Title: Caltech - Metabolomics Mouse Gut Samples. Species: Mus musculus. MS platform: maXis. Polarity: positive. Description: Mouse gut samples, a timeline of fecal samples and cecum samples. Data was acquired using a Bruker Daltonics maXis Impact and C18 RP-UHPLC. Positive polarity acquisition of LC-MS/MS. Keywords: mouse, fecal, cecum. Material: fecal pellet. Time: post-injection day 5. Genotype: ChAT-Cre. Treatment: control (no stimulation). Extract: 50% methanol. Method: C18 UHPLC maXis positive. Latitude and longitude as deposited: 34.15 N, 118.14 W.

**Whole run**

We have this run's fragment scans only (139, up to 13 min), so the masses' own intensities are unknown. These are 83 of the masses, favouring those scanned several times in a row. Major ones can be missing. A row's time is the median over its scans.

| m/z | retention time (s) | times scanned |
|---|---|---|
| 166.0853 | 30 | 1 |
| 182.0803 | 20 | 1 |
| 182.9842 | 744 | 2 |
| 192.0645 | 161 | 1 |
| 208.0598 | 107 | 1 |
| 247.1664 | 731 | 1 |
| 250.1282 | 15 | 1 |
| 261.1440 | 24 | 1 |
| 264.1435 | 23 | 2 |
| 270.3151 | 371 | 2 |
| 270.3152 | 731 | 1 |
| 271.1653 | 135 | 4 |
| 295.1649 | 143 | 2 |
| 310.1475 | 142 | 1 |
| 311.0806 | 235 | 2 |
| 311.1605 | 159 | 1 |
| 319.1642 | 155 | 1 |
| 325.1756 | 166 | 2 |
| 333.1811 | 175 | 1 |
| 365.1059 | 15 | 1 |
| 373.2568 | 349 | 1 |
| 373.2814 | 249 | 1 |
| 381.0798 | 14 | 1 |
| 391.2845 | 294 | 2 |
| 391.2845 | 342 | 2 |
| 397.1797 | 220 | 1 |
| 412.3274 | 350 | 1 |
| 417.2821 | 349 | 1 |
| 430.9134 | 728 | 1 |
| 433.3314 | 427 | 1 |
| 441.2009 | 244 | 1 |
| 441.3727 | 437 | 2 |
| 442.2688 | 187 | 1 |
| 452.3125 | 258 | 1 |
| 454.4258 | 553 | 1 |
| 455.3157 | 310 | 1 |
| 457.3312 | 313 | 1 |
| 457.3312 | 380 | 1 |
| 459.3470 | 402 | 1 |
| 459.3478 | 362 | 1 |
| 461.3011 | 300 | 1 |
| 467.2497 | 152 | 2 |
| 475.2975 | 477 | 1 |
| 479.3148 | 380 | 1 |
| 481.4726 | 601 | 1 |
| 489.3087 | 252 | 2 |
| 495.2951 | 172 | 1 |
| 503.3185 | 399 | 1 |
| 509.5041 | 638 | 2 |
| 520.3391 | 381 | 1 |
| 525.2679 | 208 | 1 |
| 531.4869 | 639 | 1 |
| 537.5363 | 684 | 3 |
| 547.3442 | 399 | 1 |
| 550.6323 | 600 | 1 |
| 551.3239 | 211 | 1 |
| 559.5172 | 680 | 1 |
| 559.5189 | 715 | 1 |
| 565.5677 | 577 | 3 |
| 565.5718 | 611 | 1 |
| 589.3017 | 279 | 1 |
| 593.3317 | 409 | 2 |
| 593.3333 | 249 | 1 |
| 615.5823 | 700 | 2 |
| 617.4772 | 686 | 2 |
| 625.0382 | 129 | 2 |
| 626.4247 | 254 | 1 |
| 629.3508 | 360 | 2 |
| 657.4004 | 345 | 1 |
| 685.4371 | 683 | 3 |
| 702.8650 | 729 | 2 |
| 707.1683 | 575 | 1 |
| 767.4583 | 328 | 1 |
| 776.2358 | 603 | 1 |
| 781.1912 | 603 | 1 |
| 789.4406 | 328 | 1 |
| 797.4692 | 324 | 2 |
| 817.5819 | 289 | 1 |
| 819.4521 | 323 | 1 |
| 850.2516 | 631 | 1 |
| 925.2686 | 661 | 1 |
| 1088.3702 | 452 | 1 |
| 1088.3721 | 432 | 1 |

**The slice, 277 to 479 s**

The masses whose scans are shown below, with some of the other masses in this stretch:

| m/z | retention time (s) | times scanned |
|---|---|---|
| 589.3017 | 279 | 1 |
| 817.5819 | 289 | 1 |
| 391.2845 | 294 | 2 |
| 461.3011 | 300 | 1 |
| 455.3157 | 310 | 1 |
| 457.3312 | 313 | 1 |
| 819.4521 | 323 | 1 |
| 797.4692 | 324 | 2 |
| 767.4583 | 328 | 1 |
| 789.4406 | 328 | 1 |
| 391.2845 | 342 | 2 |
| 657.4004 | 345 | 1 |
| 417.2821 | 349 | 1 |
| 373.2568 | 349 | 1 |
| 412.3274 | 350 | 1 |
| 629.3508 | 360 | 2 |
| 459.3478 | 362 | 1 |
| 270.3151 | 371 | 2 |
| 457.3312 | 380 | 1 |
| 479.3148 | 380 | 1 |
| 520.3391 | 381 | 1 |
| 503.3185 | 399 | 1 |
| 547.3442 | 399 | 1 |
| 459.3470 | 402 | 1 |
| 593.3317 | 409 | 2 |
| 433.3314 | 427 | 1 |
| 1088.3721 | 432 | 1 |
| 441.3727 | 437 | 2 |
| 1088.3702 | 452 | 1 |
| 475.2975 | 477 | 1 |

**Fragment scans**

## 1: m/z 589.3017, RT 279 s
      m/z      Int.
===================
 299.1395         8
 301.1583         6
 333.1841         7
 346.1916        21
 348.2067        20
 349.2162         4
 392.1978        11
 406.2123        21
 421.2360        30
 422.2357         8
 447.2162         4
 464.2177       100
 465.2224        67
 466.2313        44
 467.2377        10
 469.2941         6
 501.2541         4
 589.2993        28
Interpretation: C33H41N4O6+; most likely C33H40N4O6 as [M+H]+. No structure assigned. (p = 0.86). Likely class: Tetrapyrroles and derivatives.
Fragment ions: 589.2993 C33H41N4O6+ precursor; 466.2313 C26H32N3O5+; 465.2224 C26H31N3O5+•; 464.2177 C31H30NO3+; 421.2360 C28H29N4+; 392.1978 C28H26NO+; 348.2067 C24H28O2+•
Chance of each structure for C33H40N4O6 [M+H]+: CC=C1C(=CC2=NC(=Cc3[nH]c(CC4NC(=O)C(CC)=C4C)c(C)c3CCC(=O)O)C(CCC(=O)O)=C2C)NC(=O)C1C (in silico), p=13%; other, p=87%

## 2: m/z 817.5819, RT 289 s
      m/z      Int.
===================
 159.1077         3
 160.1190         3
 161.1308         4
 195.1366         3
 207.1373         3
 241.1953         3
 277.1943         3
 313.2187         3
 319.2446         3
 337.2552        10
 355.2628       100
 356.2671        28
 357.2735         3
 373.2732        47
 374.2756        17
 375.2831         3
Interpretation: The ion is C48H81O10+. A better scan would help confirm this.

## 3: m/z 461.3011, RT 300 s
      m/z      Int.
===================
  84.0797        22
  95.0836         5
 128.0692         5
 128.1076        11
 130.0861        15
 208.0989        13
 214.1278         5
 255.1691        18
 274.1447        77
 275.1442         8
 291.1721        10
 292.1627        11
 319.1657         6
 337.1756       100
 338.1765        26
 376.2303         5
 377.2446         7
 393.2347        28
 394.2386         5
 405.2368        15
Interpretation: The ion is C26H41N2O5+. A better scan would help confirm this.

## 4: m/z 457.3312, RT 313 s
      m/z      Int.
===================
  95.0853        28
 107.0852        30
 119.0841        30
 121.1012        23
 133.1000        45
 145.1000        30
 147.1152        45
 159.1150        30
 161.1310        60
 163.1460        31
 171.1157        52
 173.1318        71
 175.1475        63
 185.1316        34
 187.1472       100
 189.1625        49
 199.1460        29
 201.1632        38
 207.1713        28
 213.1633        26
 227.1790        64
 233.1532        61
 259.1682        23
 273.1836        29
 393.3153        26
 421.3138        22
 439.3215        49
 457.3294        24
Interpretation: C29H45O4+; most likely C29H44O4 as [M+H]+. No structure assigned. (p = 0.86).
Fragment ions: 457.3294 C29H45O4+ precursor; 273.1836 C18H25O2+; 259.1682 C17H23O2+; 213.1633 C16H21+; 201.1632 C15H21+; 199.1460 C15H19+; 189.1625 C14H21+; 187.1472 C14H19+; 185.1316 C14H17+; 175.1475 C13H19+; 173.1318 C13H17+; 171.1157 C13H15+; 161.1310 C12H17+; 159.1150 C12H15+; 147.1152 C11H15+; 145.1000 C11H13+; 133.1000 C10H13+; 121.1012 C9H13+; 119.0841 C9H11+; 107.0852 C8H11+; 95.0853 C7H11+
Chance of each structure for C29H44O4 [M+H]+: 30-Norhederagenin, C=C1CCC2(C(=O)O)CCC3(C)C(=CCC4C5(C)CCC(O)C(C)(CO)C5CCC43C)C2C1, p=17%; other, p=83%

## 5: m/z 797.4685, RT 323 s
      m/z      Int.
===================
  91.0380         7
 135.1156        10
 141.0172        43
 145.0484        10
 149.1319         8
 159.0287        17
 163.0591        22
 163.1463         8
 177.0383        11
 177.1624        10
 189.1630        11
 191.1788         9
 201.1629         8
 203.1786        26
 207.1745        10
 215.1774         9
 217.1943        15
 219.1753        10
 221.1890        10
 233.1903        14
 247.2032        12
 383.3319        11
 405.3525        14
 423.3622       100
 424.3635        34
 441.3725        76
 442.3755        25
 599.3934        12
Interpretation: The ion is C42H69O14+.

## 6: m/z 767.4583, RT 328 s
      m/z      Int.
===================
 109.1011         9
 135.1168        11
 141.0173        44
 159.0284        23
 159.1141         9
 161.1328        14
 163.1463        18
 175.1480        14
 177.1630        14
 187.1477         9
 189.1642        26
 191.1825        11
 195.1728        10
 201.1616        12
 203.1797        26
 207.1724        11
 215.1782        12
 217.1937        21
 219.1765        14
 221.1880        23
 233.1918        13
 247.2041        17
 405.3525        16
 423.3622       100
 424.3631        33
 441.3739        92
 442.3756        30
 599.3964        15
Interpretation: The ion is C41H67O13+. A better scan would help confirm this.

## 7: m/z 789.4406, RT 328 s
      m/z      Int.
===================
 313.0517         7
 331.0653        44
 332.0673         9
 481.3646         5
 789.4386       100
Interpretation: The ion is C41H66NaO13+.

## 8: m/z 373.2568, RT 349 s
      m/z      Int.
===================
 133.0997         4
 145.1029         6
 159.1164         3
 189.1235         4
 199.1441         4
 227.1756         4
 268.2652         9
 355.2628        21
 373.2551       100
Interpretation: Tentative composition C18H38NaO6+. Another ion of the same compound would help confirm this.

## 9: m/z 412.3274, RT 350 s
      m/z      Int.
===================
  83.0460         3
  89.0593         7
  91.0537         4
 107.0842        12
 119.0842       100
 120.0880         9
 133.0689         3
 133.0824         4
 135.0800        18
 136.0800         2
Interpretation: [M+NH4]+ of C20H42O7; best candidate, uncertain: CCCCCCCCOCCOCCOCCOCCOCCOCCO. (p = 0.55). Likely class: Organooxygen compounds.
Fragment ions: 135.0800 C9H11O+; 119.0842 C9H11+; 107.0842 C8H11+; 89.0593 C4H9O2+
Chance of each structure for C20H42O7 [M+NH4]+: CCCCCCCCOCCOCCOCCOCCOCCOCCO, p=55%; other, p=45%

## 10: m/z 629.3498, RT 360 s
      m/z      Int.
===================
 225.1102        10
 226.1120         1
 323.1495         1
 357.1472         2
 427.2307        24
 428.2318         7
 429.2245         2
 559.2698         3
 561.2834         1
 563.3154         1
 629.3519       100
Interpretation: Formula: undetermined. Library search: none.

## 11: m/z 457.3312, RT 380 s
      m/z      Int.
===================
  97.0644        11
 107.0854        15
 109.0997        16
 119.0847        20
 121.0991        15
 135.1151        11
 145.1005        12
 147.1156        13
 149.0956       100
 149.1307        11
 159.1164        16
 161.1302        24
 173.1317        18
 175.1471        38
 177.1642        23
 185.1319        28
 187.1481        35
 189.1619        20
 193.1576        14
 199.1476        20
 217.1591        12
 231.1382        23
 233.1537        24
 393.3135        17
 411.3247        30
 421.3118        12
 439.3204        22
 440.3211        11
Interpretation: C29H45O4+; most likely C29H44O4 as [M+H]+. No structure assigned. (p = 0.84).
Fragment ions: 393.3135 C28H41O+ loss of CH2O2 + H2O; 199.1476 C15H19+; 193.1576 C13H21O+; 189.1619 C14H21+; 185.1319 C14H17+; 175.1471 C13H19+; 173.1317 C13H17+; 159.1164 C12H15+; 149.1307 C11H17+; 149.0956 C10H13O+; 147.1156 C11H15+; 145.1005 C11H13+; 135.1151 C10H15+; 119.0847 C9H11+; 109.0997 C8H13+; 107.0854 C8H11+; 97.0644 C6H9O+
Chance of each structure for C29H44O4 [M+H]+: 30-Norhederagenin, C=C1CCC2(C(=O)O)CCC3(C)C(=CCC4C5(C)CCC(O)C(C)(CO)C5CCC43C)C2C1, p=11%; CC(C)=CCCC1=C2C(CC3(C)C2CC(O)C2C4(C)CCC(O)C(C)C4CCC23C)OC1=O, p=4%; other, p=85%

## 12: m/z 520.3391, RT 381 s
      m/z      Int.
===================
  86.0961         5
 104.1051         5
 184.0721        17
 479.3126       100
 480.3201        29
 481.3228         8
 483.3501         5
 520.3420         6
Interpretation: The ion is C26H51NO7P+. A better scan would help confirm this.

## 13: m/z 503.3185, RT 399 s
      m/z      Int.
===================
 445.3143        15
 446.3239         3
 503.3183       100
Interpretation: Tentative composition C24H48NaO9+. (p = 0.59).
Fragment ions: 503.3183 C24H48NaO9+ precursor; 445.3143 C24H45O7+
Chance of each structure for C24H48O9 [M+Na]+: CCCCCCCCCCOCCOCCOCCOCCOCCOCCOCC(=O)O, p=43%; other, p=57%

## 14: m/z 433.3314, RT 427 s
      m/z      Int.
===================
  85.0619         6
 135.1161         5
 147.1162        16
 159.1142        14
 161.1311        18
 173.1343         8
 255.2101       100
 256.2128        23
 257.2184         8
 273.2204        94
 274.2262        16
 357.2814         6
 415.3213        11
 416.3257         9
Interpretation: The ion is C27H45O4+.

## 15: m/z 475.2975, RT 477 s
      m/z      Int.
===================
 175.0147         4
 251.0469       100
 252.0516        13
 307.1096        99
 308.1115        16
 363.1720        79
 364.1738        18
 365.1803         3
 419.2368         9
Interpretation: Tentative composition C28H44O4P+. This spectrum alone may not be enough to confirm it.

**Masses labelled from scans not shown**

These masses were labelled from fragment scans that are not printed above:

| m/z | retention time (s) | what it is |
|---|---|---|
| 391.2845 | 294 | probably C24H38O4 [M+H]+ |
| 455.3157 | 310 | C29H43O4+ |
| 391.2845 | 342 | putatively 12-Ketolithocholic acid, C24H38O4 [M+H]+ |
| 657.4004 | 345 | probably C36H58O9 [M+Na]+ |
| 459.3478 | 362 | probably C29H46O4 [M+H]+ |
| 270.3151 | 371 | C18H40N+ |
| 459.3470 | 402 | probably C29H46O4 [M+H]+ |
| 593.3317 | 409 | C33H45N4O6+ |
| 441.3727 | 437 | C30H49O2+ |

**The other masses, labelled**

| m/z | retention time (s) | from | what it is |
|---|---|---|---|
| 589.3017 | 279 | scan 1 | probably C33H40N4O6 [M+H]+ |
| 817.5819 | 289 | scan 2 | probably C48H81O10+ |
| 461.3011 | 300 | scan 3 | probably C26H41N2O5+ |
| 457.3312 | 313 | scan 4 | probably C29H44O4 [M+H]+ |
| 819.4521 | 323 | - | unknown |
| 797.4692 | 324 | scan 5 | probably C42H69O14+ |
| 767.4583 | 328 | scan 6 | probably C41H67O13+ |
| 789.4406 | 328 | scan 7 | probably C41H66NaO13+ |
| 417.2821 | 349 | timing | probably [M+Na]+ of the molecule that gives 412.3274 (tentatively CCCCCCCCOCCOCCOCCOCCOCCOCCO), usually a lab contaminant |
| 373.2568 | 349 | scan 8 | tentatively C18H38NaO6+ |
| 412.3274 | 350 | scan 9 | tentatively CCCCCCCCOCCOCCOCCOCCOCCOCCO, C20H42O7 [M+NH4]+, usually a lab contaminant |
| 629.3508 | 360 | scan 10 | unknown |
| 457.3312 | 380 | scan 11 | probably C29H44O4 [M+H]+ |
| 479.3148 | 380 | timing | probably [M+Na]+ of the molecule that gives 457.3312 (C29H44O4) |
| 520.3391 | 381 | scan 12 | probably C26H51NO7P+ |
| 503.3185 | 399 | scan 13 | tentatively C24H48NaO9+ |
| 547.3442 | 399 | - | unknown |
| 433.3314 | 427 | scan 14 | probably C27H45O4+ |
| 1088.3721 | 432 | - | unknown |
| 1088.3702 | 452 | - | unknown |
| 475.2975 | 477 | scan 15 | tentatively C28H44O4P+ |

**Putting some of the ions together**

- At 350 s, 2 masses probably come from one molecule, tentatively CCCCCCCCOCCOCCOCCOCCOCCOCCO (C20H42O7), usually a lab contaminant: 412.3274 [M+NH4]+ and 417.2821 [M+Na]+.
- At 380 s, 2 masses probably come from one molecule, C29H44O4: 457.3312 [M+H]+ and 479.3148 [M+Na]+.